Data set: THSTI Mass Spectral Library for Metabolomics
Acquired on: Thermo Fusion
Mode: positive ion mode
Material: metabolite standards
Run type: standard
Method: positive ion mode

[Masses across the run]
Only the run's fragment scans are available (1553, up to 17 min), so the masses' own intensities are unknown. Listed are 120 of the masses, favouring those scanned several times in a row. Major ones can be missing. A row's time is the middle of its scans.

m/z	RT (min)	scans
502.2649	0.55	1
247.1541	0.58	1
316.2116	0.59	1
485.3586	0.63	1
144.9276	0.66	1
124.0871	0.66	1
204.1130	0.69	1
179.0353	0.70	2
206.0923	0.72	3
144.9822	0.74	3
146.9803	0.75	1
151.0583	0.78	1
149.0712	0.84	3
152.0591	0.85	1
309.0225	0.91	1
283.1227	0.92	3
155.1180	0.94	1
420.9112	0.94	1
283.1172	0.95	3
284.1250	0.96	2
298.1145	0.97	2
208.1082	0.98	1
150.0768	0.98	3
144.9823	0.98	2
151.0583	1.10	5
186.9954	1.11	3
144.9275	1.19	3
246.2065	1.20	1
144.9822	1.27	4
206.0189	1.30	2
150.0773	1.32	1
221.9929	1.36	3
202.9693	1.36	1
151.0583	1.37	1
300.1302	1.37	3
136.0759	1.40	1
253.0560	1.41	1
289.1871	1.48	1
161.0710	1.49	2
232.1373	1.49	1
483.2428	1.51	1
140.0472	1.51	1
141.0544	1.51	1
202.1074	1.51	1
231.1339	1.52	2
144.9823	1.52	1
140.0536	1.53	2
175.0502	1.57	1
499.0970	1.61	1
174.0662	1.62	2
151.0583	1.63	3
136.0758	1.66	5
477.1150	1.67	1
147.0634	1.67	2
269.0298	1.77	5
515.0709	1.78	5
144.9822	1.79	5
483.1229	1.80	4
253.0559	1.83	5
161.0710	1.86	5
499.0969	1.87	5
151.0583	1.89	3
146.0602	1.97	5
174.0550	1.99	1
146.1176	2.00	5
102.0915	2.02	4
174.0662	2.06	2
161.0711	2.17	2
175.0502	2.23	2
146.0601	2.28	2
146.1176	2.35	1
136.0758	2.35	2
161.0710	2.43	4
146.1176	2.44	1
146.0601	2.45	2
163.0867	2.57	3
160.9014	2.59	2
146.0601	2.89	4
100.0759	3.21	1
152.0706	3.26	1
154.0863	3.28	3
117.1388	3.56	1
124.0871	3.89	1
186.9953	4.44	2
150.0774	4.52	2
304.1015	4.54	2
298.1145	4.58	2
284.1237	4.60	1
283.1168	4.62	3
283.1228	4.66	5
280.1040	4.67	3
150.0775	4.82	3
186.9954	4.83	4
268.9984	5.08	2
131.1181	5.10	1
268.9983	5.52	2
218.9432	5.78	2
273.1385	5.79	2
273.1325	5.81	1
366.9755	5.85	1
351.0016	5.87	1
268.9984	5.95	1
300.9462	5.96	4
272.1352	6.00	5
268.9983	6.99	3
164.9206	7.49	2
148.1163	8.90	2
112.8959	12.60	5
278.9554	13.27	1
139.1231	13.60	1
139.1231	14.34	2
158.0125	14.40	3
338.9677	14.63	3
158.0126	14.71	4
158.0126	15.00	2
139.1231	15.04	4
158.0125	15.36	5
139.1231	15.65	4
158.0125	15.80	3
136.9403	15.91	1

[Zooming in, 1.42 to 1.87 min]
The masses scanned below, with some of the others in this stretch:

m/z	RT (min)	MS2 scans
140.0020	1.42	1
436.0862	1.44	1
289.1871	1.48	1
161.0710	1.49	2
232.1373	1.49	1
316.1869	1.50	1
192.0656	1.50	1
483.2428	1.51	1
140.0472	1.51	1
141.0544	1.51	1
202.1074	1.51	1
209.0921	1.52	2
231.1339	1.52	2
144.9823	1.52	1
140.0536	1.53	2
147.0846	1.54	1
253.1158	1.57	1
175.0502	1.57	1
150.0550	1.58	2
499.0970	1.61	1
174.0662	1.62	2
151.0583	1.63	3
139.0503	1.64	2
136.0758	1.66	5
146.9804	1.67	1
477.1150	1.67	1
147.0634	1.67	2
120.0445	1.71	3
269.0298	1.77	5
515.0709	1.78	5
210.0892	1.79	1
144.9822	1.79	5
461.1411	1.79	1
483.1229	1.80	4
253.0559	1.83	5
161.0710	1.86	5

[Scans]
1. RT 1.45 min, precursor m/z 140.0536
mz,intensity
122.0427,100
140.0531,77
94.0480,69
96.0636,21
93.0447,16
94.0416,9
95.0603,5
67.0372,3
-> Composition C6H7N2O2+; not identified further. The selected precursor is its M+1 isotope peak.

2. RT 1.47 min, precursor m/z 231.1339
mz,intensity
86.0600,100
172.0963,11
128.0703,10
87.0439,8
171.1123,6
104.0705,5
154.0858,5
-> Composition C10H19N2O4+; not identified further. (p = 1.00). Class: Carboxylic acids and derivatives.
Peaks: 172.0963: C8H14NO3+ (C2H5NO lost); 171.1123: C8H15N2O2+ (C2H4O2 lost); 154.0858: C8H12NO2+ (C2H7NO2 lost); 128.0703: C6H10NO2+; 104.0705: C4H10NO2+; 87.0439: C4H7O2+; 86.0600: C4H8NO+

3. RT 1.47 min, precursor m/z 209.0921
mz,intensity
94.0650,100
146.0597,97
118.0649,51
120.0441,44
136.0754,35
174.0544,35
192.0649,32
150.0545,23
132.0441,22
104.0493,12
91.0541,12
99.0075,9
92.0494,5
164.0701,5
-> Neutral formula C10H12N2O3 ([M+H]+); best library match Kynurenine, SMILES Nc1ccccc1C(=O)CC(N)C(=O)O. (Organic oxygen compounds / Organooxygen compounds).
Peaks: 192.0649: C10H10NO3+ (NH3 lost); 174.0544: C10H8NO2+ (H2O + NH3 lost); 164.0701: C9H10NO2+ (CH3NO lost); 150.0545: C8H8NO2+ (C2H5NO lost); 146.0597: C9H8NO+ (CH5NO2 lost); 136.0754: C8H10NO+ (*CC(=O)c1ccccc1N); 132.0441: C8H6NO+ (C2H7NO2 lost); 120.0441: C7H6NO+ (*C(=O)c1ccccc1N); 118.0649: C8H8N+ (C2H5NO3 lost); 104.0493: C7H6N+; 99.0075: C4H3O3+; 94.0650: C6H8N+ (*c1ccccc1N); 92.0494: C6H6N+ (*c1ccccc1N); 91.0541: C7H7+

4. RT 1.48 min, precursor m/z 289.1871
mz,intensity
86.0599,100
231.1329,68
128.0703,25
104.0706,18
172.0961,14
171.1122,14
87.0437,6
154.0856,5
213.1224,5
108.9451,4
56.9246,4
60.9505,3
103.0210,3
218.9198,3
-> Tentative composition C12H25N4O4+. (p = 0.65).
Peaks: 172.0961: C8H14NO3+; 171.1122: C8H15N2O2+; 154.0856: C8H12NO2+; 128.0703: C6H10NO2+; 104.0706: C4H10NO2+; 87.0437: C4H7O2+; 86.0599: C4H8NO+

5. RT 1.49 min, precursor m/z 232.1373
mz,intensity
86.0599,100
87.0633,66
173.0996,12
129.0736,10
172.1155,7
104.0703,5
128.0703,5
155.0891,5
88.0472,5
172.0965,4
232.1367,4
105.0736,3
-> Tentatively 4-(4-acetamidobutanoylamino)butanoic acid, CC(=O)NCCCC(=O)NCCCC(=O)O (C10H18N2O4, [M+H]+). (p = 0.50) Class: Carboxylic acids and derivatives. The selected precursor is its M+1 isotope peak.

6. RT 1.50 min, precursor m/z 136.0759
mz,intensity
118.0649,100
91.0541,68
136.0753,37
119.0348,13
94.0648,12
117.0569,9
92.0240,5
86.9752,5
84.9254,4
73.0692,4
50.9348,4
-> Composition C8H10NO+; not identified further. (p = 1.00). Class: Organooxygen compounds. Possibly formed in the source.
Peaks: 136.0753: C8H10NO+ precursor; 118.0649: C8H8N+ (H2O lost); 94.0648: C6H8N+ (C2H2O lost); 91.0541: C7H7+ (CH3NO lost)

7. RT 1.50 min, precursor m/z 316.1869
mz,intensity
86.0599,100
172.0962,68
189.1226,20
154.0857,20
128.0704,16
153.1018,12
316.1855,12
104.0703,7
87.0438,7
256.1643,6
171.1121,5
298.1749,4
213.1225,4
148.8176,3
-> Low-mass fragments fit 128.0704 C6H10NO2+, 104.0703 C4H10NO2+, 87.0438 C4H7O2+, 86.0599 C4H8NO+. No formula scored well. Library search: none.

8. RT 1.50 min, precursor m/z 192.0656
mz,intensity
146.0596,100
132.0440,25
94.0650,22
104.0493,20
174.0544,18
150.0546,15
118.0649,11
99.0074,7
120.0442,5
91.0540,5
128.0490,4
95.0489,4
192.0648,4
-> Composition C10H10NO3+; not identified further. (p = 1.00).
Peaks: 192.0648: C10H10NO3+ precursor; 174.0544: C10H8NO2+ (H2O lost); 150.0546: C8H8NO2+ (C2H2O lost); 146.0596: C9H8NO+ (CH2O2 lost); 132.0440: C8H6NO+ (C2H4O2 lost); 128.0490: C9H6N+ (CH2O2 + H2O lost); 120.0442: C7H6NO+ (C3H4O2 lost); 118.0649: C8H8N+ (C2H2O3 lost); 104.0493: C7H6N+ (C3H4O3 lost); 99.0074: C4H3O3+ (C6H7N lost); 94.0650: C6H8N+ (C4H2O3 lost); 91.0540: C7H7+

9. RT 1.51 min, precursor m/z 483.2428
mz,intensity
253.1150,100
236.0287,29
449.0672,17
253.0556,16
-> Ion C20H36N4NaO8+, likely [2M+Na]+ of C10H18N2O4; structure open. (p = 0.91). Class: Carboxylic acids and derivatives. Another ion of the same compound would help confirm this.
Peaks: 253.1150: C7H17N4O6+; 253.0556: C9H12NNaO6+•; 236.0287: C7H7N3NaO5+

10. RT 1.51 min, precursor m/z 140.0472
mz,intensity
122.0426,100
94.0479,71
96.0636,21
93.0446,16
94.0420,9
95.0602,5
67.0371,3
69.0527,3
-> Low-mass fragments fit 93.0446 C5H5N2+. No formula scored well. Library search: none.

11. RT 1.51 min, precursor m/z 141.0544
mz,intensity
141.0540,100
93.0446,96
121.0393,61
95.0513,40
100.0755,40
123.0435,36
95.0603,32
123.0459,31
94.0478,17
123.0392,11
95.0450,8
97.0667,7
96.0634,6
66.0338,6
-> Tentative composition C7H9O3+. The call may need more than this one scan. Much of the strong signal is not assigned to this ion.

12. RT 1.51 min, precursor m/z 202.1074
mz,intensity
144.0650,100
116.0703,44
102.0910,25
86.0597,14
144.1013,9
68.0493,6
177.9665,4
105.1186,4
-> Composition C9H16NO4+; not identified further. (p = 0.99). Class: Carboxylic acids and derivatives.
Peaks: 144.1013: C7H14NO2+ (C2H2O2 lost); 144.0650: C6H10NO3+ (C3H6O lost); 116.0703: C5H10NO2+ (C4H6O2 lost); 102.0910: C5H12NO+; 86.0597: C4H8NO+; 68.0493: C4H6N+

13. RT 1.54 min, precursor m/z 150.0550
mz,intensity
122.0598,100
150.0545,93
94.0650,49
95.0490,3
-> Composition C8H8NO2+; not identified further. (p = 1.00). Class: Pyridines and derivatives.
Peaks: 150.0545: C8H8NO2+ precursor; 122.0598: C7H8NO+ (CO lost); 94.0650: C6H8N+ (C2O2 lost)

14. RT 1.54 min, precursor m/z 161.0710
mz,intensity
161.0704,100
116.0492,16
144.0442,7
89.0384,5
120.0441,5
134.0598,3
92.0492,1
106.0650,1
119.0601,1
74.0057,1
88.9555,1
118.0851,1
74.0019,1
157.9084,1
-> Composition C9H9N2O+; not identified further. (p = 1.00). Class: Quinolines and derivatives.
Peaks: 161.0704: C9H9N2O+ precursor; 144.0442: C9H6NO+ (NH3 lost); 134.0598: C8H8NO+ (HCN lost); 120.0441: C7H6NO+ (C2H3N lost); 119.0601: C7H7N2+ (C2H2O lost); 116.0492: C8H6N+ (CH3NO lost); 106.0650: C7H8N+ (C2HNO lost); 92.0492: C6H6N+ (C3H3NO lost); 89.0384: C7H5+ (C2H4N2O lost)

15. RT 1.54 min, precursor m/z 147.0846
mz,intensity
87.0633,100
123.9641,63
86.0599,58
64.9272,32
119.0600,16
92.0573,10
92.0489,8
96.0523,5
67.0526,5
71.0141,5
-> Losses from the precursor: C2H4O2 to 87.0633. No formula scored well. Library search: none.

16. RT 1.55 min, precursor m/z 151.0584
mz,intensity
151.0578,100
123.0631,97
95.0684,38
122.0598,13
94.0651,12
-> Composition C8H8NO2+; not identified further. The selected precursor is its M+1 isotope peak.

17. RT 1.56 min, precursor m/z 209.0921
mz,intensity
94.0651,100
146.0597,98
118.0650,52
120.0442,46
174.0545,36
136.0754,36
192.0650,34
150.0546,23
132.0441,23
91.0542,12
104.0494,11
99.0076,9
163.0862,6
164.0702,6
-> Neutral formula C10H12N2O3 ([M+H]+); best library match Kynurenine, SMILES Nc1ccccc1C(=O)CC(N)C(=O)O. Belongs to Organic oxygen compounds / Organooxygen compounds.
Peaks: 192.0650: C10H10NO3+ (NH3 lost); 174.0545: C10H8NO2+ (H2O + NH3 lost); 164.0702: C9H10NO2+ (CH3NO lost); 150.0546: C8H8NO2+ (C2H5NO lost); 146.0597: C9H8NO+ (CH5NO2 lost); 136.0754: C8H10NO+ (*CC(=O)c1ccccc1N); 132.0441: C8H6NO+ (C2H7NO2 lost); 120.0442: C7H6NO+ (*C(=O)c1ccccc1N); 118.0650: C8H8N+ (C2H5NO3 lost); 104.0494: C7H6N+; 99.0076: C4H3O3+; 94.0651: C6H8N+ (*c1ccccc1N); 91.0542: C7H7+

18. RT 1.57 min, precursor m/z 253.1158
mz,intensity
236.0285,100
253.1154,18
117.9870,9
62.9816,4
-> Comes out with scan 9, and the two masses fit one molecule, C10H18N2O4, as [2M+Na]+ there and [M+Na]+ here. The ion is then C10H18N2NaO4+.

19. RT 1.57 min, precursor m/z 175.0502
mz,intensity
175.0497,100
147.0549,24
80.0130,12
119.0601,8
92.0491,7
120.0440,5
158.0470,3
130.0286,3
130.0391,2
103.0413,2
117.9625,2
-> Ion C9H7N2O2+, likely [M+H]+ of C9H6N2O2; structure open. (p = 0.83).
Peaks: 175.0497: C9H7N2O2+ precursor; 158.0470: C9H6N2O+•; 147.0549: C8H7N2O+ (CO lost); 120.0440: C7H6NO+ (C2HNO lost); 119.0601: C7H7N2+ (C2O2 lost); 92.0491: C6H6N+ (C3HNO2 lost); 80.0130: C4H2NO+ (C5H5NO lost)
Candidates for C9H6N2O2 [M+H]+, with the chance of each: Toluene diisocyanate, Cc1ccc(N=C=O)cc1N=C=O (27%); 5-[(E)-(5-oxopyrrol-2-ylidene)methyl]pyrrol-2-one, O=C1C=CC(C=C2C=CC(=O)N2)=N1 (4%); 6-methylquinoxaline-5,8-dione, CC1=CC(=O)c2nccnc2C1=O (3%); none of these (66%)

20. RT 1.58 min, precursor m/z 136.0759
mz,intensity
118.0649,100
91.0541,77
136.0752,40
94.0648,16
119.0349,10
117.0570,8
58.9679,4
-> Composition C8H10NO+; not identified further. (p = 1.00). Class: Organooxygen compounds. Possibly formed in the source.
Peaks: 136.0752: C8H10NO+ precursor; 118.0649: C8H8N+ (H2O lost); 94.0648: C6H8N+ (C2H2O lost); 91.0541: C7H7+ (CH3NO lost)

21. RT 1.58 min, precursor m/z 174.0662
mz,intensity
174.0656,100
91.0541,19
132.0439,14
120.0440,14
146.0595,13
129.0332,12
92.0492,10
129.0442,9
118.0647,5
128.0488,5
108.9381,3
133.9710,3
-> Composition C9H8N3O+; not identified further. (p = 1.00).
Peaks: 174.0656: C9H8N3O+ precursor; 132.0439: C8H6NO+ (CH2N2 lost); 129.0442: C8H5N2+ (CH3NO lost); 120.0440: C7H6NO+ (C2H2N2 lost); 118.0647: C8H8N+ (CN2O lost); 92.0492: C6H6N+ (C3H2N2O lost); 91.0541: C7H7+ (C2HN3O lost)

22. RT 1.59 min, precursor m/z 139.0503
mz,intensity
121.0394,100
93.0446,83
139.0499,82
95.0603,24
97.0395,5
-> [M+H]+ of Urocanic acid (C6H6N2O2); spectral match. O=C(O)C=Cc1c[nH]cn1. Belongs to Organoheterocyclic compounds / Azoles.
Peaks: 139.0499: C6H7N2O2+ precursor; 121.0394: C6H5N2O+ (H2O lost); 97.0395: C4H5N2O+ (C2H2O lost); 95.0603: C5H7N2+ (CO2 lost); 93.0446: C5H5N2+ (CH2O2 lost)

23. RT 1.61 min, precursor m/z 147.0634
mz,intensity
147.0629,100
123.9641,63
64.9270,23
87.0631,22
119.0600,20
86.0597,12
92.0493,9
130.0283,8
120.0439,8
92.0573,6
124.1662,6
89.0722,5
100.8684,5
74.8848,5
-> Tentative composition C9H8NO+. The selected precursor is its M+1 isotope peak.

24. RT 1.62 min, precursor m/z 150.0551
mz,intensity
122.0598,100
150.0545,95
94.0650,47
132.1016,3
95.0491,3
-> Composition C8H8NO2+; not identified further. (p = 1.00). Class: Pyridines and derivatives.
Peaks: 150.0545: C8H8NO2+ precursor; 122.0598: C7H8NO+ (CO lost); 94.0650: C6H8N+ (C2O2 lost)

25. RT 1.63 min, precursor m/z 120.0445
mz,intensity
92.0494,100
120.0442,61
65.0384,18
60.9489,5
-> Ion C7H6NO+, likely [M+H]+ of C7H5NO; structure open. (p = 0.98).
Peaks: 120.0442: C7H6NO+ precursor; 92.0494: C6H6N+ (CO lost); 65.0384: C5H5+ (C2HNO lost)
Candidates for C7H5NO [M+H]+, with the chance of each: Anthranil, c1ccc2nocc2c1 (18%); 2-Hydroxybenzonitrile, N#Cc1ccccc1O (10%); Benzisoxazole, c1ccc2oncc2c1 (9%); none of these (63%)

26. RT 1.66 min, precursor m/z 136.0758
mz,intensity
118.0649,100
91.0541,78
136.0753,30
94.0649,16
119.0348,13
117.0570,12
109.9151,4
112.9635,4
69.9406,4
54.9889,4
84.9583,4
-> Composition C8H10NO+; not identified further. (p = 1.00). Class: Organooxygen compounds. Possibly formed in the source.
Peaks: 136.0753: C8H10NO+ precursor; 118.0649: C8H8N+ (H2O lost); 117.0570: C8H7N+•; 94.0649: C6H8N+ (C2H2O lost); 91.0541: C7H7+ (CH3NO lost)

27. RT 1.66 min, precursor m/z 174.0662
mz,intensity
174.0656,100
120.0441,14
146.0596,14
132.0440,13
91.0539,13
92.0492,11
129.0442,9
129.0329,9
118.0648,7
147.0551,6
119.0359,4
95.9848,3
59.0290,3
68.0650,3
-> Ion C9H8N3O+, likely [M+H]+ of C9H7N3O; structure open. (p = 0.72).
Peaks: 174.0656: C9H8N3O+ precursor; 147.0551: C8H7N2O+ (HCN lost); 132.0440: C8H6NO+ (CH2N2 lost); 129.0442: C8H5N2+ (CH3NO lost); 120.0441: C7H6NO+ (C2H2N2 lost); 119.0359: C7H5NO+•; 118.0648: C8H8N+ (CN2O lost); 92.0492: C6H6N+ (C3H2N2O lost); 91.0539: C7H7+ (C2HN3O lost)

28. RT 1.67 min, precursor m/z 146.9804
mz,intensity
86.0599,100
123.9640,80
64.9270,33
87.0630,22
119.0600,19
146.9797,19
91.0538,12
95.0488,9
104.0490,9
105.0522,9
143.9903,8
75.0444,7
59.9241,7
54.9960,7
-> No formula scored well. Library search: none.

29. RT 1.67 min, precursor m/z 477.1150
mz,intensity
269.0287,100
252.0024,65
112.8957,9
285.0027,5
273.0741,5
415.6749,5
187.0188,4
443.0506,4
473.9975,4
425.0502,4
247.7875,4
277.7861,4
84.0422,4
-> Tentative formulas, best first: C24H22NaO9+, score 0.13. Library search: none.

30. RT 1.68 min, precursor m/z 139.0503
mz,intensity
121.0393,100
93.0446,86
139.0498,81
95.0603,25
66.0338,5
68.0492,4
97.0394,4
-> Urocanic acid, C6H6N2O2, [M+H]+, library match (level 2). SMILES O=C(O)C=Cc1c[nH]cn1. Belongs to Organoheterocyclic compounds / Azoles.
Peaks: 139.0498: C6H7N2O2+ precursor; 121.0393: C6H5N2O+ (H2O lost); 97.0394: C4H5N2O+ (C2H2O lost); 95.0603: C5H7N2+ (CO2 lost); 93.0446: C5H5N2+ (CH2O2 lost); 68.0492: C4H6N+ (C2HNO2 lost); 66.0338: C4H4N+ (C2H3NO2 lost)

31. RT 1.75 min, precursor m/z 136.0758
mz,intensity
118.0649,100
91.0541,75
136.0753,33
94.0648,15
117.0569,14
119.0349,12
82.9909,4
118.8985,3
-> Composition C8H10NO+; not identified further. (p = 1.00). Class: Organooxygen compounds. Possibly formed in the source.
Peaks: 136.0753: C8H10NO+ precursor; 118.0649: C8H8N+ (H2O lost); 117.0569: C8H7N+•; 94.0648: C6H8N+ (C2H2O lost); 91.0541: C7H7+ (CH3NO lost)

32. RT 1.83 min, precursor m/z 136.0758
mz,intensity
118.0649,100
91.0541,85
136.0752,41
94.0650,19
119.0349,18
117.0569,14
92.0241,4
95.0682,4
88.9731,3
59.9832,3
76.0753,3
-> Composition C8H10NO+; not identified further. (p = 1.00). Class: Organooxygen compounds. Possibly formed in the source.
Peaks: 136.0752: C8H10NO+ precursor; 118.0649: C8H8N+ (H2O lost); 117.0569: C8H7N+•; 94.0650: C6H8N+ (C2H2O lost); 91.0541: C7H7+ (CH3NO lost)

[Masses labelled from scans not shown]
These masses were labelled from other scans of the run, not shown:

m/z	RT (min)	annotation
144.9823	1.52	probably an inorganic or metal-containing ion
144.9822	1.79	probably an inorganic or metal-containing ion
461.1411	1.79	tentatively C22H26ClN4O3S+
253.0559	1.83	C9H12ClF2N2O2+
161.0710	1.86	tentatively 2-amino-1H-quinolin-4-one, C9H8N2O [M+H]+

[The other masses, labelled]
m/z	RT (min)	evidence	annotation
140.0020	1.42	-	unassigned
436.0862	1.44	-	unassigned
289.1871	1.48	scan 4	tentatively C12H25N4O4+
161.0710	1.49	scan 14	C9H9N2O+
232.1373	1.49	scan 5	perhaps an isotope peak of C10H19N2O4+
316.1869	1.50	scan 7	unassigned
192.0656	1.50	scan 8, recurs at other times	C10H10NO3+ (perhaps background, or a peak's tail)
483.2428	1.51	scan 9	probably C10H18N2O4 [2M+Na]+
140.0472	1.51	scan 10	unassigned
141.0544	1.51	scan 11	tentatively C7H9O3+ (the spectrum may be mixed)
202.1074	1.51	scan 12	C9H16NO4+
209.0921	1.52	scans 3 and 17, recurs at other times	putatively Kynurenine, C10H12N2O3 [M+H]+ (perhaps background, or a peak's tail)
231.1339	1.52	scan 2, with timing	probably [M+H]+ of the molecule that gives 483.2428 (C10H18N2O4)
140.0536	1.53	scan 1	perhaps an isotope peak of C6H7N2O2+
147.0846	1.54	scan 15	unassigned
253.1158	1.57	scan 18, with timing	probably [M+Na]+ of the molecule that gives 483.2428 (C10H18N2O4)
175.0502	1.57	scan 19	probably C9H6N2O2 [M+H]+
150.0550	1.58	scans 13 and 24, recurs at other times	C8H8NO2+ (perhaps background, or a peak's tail)
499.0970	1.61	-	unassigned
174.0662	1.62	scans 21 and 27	probably C9H7N3O [M+H]+
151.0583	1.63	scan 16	perhaps an isotope peak of C8H8NO2+
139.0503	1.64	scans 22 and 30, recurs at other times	putatively Urocanic acid, C6H6N2O2 [M+H]+ (perhaps background, or a peak's tail)
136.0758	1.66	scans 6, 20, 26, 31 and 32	C8H10NO+
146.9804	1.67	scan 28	unassigned
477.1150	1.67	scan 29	unassigned
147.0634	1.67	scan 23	perhaps an isotope peak of C9H8NO+
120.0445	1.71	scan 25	probably C7H5NO [M+H]+
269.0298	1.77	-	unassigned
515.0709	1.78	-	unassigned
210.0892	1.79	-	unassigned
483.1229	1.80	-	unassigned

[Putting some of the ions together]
- At 1.51 min, 3 masses probably come from one molecule, C10H18N2O4: 483.2428 [2M+Na]+, 231.1339 [M+H]+ and 253.1158 [M+Na]+.